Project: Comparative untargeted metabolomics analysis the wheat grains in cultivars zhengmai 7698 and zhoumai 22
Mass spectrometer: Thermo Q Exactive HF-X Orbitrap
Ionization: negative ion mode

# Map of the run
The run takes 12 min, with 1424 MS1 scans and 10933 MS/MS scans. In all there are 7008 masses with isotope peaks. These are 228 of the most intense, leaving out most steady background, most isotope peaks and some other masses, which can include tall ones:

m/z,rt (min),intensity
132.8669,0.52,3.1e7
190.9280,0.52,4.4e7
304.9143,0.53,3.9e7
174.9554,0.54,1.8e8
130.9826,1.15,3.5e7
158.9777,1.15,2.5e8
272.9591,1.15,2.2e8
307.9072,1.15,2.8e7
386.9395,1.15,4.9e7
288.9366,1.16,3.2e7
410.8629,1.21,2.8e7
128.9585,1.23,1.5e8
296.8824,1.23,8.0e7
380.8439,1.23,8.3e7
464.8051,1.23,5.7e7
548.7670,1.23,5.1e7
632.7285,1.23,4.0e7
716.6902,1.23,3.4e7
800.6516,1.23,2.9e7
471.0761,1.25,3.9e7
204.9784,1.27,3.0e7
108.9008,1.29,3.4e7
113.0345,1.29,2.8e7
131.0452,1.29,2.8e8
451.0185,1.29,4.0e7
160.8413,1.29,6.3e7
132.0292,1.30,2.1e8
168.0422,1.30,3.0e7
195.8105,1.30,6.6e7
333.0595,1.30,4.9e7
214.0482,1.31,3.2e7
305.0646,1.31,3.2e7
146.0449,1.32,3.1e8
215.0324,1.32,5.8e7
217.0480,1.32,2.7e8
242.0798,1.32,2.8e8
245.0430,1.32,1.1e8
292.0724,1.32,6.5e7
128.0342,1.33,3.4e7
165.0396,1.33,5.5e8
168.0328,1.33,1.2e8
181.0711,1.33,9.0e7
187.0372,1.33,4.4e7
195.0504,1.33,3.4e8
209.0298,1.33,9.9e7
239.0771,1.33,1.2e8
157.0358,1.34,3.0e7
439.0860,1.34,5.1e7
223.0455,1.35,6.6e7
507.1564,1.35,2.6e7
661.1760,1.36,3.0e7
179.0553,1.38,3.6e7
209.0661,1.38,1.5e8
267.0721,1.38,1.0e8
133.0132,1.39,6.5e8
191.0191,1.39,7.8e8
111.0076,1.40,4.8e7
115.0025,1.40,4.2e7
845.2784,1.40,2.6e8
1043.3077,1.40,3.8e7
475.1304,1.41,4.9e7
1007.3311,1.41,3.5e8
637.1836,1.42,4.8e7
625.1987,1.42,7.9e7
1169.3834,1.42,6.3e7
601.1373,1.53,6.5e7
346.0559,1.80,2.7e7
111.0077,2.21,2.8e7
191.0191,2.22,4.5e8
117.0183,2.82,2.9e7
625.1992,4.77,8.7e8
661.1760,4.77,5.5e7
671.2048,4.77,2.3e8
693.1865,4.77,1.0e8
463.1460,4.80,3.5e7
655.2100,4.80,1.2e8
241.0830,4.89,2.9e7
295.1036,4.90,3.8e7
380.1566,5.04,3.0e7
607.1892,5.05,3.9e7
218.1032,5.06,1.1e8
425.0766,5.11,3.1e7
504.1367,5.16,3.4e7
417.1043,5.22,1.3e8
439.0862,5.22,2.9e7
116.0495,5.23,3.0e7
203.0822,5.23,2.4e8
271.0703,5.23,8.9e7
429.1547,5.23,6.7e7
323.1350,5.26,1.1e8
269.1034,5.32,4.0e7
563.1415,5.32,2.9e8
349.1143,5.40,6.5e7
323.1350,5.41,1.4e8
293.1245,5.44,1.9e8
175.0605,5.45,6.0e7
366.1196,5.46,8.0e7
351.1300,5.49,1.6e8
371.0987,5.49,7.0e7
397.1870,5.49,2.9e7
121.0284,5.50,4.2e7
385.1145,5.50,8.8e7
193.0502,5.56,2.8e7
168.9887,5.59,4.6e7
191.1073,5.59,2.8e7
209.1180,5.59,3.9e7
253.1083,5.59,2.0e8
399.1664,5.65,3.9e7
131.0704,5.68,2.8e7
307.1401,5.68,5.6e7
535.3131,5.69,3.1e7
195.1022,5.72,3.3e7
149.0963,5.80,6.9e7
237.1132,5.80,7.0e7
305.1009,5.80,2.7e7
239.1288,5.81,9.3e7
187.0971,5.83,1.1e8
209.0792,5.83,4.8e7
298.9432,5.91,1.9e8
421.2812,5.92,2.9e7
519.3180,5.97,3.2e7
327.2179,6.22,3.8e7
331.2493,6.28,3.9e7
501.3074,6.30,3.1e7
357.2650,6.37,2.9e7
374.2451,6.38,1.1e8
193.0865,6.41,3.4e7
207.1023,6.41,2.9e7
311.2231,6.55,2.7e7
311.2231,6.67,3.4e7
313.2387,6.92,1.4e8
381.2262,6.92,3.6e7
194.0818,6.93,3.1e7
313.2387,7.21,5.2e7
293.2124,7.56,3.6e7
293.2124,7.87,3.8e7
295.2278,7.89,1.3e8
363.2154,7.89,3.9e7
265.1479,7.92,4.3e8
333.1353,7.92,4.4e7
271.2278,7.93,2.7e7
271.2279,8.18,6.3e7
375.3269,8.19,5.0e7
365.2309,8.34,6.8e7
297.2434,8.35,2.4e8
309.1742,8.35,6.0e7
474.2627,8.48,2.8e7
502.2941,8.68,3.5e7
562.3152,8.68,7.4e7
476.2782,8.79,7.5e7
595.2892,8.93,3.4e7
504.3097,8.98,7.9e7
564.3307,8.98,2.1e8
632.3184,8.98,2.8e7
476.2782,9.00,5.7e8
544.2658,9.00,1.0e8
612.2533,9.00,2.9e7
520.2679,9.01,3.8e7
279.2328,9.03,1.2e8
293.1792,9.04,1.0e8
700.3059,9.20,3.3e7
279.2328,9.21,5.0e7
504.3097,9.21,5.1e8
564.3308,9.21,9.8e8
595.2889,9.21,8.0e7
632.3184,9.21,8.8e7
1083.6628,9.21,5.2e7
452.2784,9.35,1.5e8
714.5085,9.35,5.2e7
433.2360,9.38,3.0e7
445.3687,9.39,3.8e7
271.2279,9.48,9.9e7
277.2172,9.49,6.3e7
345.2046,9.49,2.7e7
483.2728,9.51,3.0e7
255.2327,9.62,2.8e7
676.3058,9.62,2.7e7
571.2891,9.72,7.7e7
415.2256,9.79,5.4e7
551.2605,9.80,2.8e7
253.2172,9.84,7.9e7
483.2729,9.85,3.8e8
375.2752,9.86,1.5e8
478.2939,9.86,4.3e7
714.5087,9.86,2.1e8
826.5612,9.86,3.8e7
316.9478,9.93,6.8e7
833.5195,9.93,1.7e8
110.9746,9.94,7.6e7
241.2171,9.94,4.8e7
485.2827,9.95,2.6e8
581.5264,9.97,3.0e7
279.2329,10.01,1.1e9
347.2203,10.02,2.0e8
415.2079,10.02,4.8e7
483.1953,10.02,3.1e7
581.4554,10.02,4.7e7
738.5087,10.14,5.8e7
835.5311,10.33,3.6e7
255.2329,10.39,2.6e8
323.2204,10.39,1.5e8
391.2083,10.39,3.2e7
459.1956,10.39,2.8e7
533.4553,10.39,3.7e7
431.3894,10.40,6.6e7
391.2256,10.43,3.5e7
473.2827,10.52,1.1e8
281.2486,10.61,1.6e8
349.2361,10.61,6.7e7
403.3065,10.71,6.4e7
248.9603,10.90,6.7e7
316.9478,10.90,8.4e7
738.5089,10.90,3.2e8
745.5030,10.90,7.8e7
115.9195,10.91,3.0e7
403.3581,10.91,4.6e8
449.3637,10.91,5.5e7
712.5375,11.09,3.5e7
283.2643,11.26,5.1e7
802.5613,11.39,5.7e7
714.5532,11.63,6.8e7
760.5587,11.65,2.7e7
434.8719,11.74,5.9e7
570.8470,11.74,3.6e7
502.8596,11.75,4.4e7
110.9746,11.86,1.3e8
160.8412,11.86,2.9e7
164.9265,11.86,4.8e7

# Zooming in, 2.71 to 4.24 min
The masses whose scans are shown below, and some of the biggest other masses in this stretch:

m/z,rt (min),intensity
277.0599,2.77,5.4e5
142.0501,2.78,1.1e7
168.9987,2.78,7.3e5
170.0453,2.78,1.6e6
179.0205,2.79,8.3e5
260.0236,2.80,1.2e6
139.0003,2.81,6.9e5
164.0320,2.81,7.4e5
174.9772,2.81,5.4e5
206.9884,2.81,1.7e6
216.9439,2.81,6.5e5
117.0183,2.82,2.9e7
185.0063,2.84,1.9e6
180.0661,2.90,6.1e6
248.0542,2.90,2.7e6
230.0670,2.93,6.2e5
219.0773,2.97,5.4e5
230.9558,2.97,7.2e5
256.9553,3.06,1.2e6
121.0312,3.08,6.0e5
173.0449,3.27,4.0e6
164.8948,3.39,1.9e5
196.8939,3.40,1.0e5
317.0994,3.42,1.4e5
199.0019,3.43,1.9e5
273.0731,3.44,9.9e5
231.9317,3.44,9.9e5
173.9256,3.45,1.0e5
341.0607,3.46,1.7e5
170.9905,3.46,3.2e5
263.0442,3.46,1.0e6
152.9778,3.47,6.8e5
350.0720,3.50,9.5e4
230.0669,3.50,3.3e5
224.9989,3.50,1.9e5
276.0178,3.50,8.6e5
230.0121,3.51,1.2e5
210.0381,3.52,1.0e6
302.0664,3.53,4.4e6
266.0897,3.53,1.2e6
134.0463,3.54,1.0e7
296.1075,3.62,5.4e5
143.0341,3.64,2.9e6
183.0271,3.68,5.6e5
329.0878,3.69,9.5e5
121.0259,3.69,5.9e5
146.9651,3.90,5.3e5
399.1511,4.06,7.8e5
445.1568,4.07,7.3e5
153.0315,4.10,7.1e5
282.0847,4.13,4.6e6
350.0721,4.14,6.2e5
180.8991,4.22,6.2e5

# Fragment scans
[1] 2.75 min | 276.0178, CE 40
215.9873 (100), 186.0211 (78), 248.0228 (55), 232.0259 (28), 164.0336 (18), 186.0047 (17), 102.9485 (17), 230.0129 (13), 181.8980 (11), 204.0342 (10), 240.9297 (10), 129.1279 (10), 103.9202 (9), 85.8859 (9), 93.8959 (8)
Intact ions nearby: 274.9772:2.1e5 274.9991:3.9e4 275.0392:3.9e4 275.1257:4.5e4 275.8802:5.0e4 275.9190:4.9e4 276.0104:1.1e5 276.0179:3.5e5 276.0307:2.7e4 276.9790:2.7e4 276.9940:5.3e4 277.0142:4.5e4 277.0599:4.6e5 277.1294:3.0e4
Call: Losses from the precursor: CO2 to 232.0259.

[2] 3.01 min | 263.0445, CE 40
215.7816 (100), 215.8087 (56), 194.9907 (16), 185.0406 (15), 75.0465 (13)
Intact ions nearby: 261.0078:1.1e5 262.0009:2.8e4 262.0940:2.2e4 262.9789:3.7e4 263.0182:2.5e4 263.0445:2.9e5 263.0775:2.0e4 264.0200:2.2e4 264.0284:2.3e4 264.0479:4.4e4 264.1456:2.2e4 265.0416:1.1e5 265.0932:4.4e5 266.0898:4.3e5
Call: Reads as inorganic or metal-containing ion.

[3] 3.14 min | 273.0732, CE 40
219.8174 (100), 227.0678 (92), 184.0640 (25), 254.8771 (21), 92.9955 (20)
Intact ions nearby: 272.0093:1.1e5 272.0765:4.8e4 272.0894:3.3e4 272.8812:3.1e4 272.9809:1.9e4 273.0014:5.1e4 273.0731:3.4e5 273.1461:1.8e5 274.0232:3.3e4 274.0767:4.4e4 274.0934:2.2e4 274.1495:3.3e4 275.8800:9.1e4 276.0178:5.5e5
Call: Ion formula probably C10H13N2O7-. This scan alone may not settle the call. Some main peaks are unassigned, so the spectrum may be mixed.

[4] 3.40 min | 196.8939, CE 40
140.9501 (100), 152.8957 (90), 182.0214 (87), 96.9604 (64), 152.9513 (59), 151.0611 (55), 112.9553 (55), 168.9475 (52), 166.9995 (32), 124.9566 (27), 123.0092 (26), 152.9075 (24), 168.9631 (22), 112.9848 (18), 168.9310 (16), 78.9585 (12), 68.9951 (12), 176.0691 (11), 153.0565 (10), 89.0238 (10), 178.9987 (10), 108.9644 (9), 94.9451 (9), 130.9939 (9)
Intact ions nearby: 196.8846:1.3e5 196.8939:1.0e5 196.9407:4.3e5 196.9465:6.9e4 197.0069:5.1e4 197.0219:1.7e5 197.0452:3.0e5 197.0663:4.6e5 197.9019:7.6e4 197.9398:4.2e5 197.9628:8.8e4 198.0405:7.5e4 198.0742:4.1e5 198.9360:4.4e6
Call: Reads as inorganic or metal-containing ion. The spectrum may be mixed.

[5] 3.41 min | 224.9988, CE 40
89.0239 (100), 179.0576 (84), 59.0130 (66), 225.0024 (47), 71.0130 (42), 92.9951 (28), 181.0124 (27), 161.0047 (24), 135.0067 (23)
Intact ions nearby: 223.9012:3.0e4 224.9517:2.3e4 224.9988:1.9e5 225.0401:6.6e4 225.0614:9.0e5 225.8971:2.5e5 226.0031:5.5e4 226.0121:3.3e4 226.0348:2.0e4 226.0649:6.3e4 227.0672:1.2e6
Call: Unassigned. The spectrum may be mixed.

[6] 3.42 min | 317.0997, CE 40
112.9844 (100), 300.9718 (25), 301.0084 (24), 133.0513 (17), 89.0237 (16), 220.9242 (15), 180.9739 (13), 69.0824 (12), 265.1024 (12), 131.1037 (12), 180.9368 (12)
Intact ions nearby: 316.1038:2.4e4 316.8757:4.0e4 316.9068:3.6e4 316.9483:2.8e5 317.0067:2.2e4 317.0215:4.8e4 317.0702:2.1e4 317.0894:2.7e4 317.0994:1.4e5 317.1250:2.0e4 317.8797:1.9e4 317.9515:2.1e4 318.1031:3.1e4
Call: No annotation. The spectrum may be mixed.

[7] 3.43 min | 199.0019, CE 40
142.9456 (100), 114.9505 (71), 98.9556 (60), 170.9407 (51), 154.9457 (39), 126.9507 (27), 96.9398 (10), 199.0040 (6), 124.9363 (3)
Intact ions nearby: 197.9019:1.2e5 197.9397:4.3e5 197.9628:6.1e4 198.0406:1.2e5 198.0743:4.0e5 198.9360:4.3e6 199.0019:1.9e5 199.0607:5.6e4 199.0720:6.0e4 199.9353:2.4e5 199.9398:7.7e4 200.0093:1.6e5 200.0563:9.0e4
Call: Reads as inorganic or metal-containing ion. The spectrum may be mixed.

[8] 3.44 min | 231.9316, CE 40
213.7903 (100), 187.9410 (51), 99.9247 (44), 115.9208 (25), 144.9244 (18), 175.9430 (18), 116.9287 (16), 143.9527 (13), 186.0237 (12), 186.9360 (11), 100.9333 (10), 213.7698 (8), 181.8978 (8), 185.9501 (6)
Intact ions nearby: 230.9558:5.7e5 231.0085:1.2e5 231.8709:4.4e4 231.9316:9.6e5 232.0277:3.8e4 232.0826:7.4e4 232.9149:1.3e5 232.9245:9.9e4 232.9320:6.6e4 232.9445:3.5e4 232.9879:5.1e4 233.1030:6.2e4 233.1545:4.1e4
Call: Reads as inorganic or metal-containing ion.

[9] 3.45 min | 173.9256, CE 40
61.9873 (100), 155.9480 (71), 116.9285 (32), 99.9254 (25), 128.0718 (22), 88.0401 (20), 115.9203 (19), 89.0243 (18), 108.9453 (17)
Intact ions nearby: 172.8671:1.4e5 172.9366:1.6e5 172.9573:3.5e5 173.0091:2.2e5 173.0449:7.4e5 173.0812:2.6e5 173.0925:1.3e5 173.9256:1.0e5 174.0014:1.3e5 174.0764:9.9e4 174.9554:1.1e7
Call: Reads as inorganic or metal-containing ion. The spectrum may be mixed.

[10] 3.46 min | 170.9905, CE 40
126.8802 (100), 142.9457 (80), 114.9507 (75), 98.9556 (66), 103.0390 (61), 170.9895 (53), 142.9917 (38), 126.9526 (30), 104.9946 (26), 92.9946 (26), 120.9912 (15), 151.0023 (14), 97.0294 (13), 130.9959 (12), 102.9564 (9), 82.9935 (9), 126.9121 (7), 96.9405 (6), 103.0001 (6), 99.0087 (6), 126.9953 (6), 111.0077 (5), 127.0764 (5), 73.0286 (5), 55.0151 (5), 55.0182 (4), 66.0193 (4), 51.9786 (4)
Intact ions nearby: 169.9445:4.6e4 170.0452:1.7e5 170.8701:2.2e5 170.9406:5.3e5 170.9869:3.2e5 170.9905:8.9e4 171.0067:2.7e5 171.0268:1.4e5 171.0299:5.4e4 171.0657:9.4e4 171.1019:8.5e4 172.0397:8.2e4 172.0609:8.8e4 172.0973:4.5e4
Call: Reads as inorganic or metal-containing ion. The spectrum may be mixed.

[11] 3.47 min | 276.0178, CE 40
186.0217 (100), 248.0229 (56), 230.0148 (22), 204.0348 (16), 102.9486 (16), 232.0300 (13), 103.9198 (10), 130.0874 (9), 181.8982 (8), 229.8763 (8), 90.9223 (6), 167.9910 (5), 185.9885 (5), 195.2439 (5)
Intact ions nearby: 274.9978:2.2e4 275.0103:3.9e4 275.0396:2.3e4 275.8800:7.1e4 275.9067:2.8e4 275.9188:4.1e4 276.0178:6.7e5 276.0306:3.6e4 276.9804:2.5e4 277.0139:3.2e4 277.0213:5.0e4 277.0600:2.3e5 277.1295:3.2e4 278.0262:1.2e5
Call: Tentative formulas, best first: C9H10NO7S- 0.48.

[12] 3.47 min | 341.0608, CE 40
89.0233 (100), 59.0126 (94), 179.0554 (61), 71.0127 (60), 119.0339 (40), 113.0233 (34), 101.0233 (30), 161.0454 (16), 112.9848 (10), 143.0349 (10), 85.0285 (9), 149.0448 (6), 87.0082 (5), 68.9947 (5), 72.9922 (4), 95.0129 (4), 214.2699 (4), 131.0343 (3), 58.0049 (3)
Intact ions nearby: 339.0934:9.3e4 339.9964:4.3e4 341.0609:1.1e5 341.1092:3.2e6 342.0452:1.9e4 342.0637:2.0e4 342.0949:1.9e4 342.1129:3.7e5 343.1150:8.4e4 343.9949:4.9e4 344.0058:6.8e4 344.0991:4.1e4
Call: This mass peaks at the same time as that of scan 3, and together they fit one molecule, C9H12N2O5, as [M+HCOO]- there and [M+HCOO+HCOONa]- here. From this scan alone: No confident match or formula. The spectrum may be mixed.

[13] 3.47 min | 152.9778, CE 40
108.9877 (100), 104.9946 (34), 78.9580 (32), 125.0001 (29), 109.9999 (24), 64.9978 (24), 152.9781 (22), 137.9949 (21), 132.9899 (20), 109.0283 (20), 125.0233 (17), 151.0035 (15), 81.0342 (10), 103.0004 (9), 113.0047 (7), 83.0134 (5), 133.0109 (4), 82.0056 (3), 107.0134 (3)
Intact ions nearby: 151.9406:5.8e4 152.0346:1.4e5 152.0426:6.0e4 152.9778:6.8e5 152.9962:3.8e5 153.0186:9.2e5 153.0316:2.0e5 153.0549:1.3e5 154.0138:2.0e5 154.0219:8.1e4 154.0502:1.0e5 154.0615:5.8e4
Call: Losses from the precursor: CO2 to 108.9877. The spectrum may be mixed.

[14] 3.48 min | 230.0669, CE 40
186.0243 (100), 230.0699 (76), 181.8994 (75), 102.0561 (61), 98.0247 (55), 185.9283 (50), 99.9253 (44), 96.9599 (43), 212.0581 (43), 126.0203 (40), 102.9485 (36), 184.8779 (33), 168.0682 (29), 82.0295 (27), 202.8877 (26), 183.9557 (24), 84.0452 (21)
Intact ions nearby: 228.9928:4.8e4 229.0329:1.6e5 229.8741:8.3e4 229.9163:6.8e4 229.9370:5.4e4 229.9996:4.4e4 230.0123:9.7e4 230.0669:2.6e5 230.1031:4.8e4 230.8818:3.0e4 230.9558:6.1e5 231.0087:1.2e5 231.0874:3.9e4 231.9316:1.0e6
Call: Losses from the precursor: C5H8O4 to 98.0247. The spectrum may be mixed.

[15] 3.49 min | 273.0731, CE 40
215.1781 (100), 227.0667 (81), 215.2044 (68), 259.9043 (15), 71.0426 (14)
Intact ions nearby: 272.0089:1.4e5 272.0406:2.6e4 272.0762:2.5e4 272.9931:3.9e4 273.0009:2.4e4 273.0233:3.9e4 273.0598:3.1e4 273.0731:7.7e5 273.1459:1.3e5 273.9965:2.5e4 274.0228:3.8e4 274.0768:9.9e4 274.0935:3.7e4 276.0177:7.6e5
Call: Ion formula C10H13N2O7-; adduct and structure open. This scan alone may not settle the call. Some main peaks are unassigned, so the spectrum may be mixed.

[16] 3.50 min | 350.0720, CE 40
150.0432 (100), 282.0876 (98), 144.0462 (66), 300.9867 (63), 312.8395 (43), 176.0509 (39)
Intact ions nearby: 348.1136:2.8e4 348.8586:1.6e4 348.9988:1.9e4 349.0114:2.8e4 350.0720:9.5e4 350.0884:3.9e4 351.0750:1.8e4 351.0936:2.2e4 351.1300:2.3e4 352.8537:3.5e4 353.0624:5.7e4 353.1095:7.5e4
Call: Ion formula C11H13N5NaO7-; adduct and structure open. This ion alone may not settle the call.

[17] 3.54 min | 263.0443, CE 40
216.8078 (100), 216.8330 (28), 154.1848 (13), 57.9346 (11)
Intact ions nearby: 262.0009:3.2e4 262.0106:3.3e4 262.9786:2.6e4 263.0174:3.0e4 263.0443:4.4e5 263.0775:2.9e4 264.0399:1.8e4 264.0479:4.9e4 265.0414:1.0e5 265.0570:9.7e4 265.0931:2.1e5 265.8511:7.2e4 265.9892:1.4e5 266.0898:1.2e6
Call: This mass peaks at the same time as that of scan 3, and together they fit one molecule, C9H12N2O5, as [M+HCOO]- there and [M+Cl]- here. Without that clue: Reads as inorganic or metal-containing ion.

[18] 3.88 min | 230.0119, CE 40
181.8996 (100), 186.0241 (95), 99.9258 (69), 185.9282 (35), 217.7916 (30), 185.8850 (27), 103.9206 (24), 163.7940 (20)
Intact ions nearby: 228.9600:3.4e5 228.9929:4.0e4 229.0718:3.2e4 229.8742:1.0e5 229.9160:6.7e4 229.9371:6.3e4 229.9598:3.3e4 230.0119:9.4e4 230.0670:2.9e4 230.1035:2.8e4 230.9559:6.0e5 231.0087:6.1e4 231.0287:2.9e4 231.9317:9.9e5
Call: Reads as inorganic or metal-containing ion. The spectrum may be mixed.

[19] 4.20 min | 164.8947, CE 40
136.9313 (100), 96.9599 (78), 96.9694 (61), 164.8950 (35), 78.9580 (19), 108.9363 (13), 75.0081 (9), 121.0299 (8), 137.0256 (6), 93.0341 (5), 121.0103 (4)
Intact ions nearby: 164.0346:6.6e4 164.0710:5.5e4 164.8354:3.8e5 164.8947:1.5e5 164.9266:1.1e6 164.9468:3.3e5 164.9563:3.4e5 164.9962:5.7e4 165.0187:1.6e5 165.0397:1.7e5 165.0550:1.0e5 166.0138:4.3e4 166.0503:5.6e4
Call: Reads as inorganic or metal-containing ion. The spectrum may be mixed.

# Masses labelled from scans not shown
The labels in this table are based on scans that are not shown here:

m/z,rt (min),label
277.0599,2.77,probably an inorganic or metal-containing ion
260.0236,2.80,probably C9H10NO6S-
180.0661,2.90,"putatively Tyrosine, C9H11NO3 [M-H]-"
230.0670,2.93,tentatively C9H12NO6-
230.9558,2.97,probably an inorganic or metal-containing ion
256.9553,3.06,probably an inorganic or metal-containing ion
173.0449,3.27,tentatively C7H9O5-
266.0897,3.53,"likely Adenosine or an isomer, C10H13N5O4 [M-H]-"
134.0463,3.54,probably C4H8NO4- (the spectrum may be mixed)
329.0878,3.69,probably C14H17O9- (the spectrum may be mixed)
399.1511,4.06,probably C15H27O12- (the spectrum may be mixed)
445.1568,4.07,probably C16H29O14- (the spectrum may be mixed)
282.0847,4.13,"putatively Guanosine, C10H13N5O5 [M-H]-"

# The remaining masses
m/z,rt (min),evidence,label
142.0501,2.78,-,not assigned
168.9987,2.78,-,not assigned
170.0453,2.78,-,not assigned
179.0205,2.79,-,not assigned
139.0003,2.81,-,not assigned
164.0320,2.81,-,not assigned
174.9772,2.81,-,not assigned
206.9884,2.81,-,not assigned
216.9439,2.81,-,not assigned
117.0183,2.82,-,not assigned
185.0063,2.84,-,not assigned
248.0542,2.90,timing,probably [M-H+HCOONa]- of the molecule that gives 180.0661 (putatively Tyrosine)
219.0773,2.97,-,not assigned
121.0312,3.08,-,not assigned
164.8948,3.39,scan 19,probably an inorganic or metal-containing ion
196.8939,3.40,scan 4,probably an inorganic or metal-containing ion
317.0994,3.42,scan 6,not assigned
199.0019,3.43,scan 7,probably an inorganic or metal-containing ion
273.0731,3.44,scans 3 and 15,"tentatively C10H13N2O7- (the spectrum may be mixed), which with 263.0442 and 341.0607 fits [M+HCOO]- of C9H12N2O5"
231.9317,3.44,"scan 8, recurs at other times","probably an inorganic or metal-containing ion (perhaps background, or a peak's tail)"
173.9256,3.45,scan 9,probably an inorganic or metal-containing ion
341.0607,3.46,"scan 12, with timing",probably [M+HCOO+HCOONa]- of the molecule that gives 273.0731 (tentatively C9H12N2O5)
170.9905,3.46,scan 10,probably an inorganic or metal-containing ion
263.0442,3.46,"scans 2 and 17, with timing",probably [M+Cl]- of the molecule that gives 273.0731 (tentatively C9H12N2O5)
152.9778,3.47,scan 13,not assigned
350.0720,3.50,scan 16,probably C11H13N5NaO7-
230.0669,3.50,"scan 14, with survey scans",probably an isotope peak of 227.0672
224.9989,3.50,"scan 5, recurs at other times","not assigned (perhaps background, or a peak's tail)"
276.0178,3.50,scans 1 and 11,not assigned
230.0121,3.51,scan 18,probably an inorganic or metal-containing ion
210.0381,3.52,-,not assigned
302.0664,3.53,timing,probably [M+Cl]- of the molecule that gives 266.0897 (likely Adenosine or an isomer)
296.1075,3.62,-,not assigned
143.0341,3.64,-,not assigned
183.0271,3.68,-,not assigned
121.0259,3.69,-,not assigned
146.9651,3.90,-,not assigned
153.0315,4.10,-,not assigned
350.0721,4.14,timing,probably [M-H+HCOONa]- of the molecule that gives 282.0847 (putatively Guanosine)
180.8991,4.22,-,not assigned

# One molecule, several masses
- At 2.90 min, 2 masses probably come from one molecule, putatively Tyrosine (C9H11NO3): 180.0661 [M-H]- and 248.0542 [M-H+HCOONa]-.
- At 3.44 min, 3 masses probably come from one molecule, C9H12N2O5: 273.0731 [M+HCOO]-, 263.0442 [M+Cl]- and 341.0607 [M+HCOO+HCOONa]-.
- At 3.53 min, 2 masses probably come from one molecule, likely Adenosine or an isomer (C10H13N5O4): 266.0897 [M-H]- and 302.0664 [M+Cl]-.
- At 4.13 min, 2 masses probably come from one molecule, putatively Guanosine (C10H13N5O5): 282.0847 [M-H]- and 350.0721 [M-H+HCOONa]-.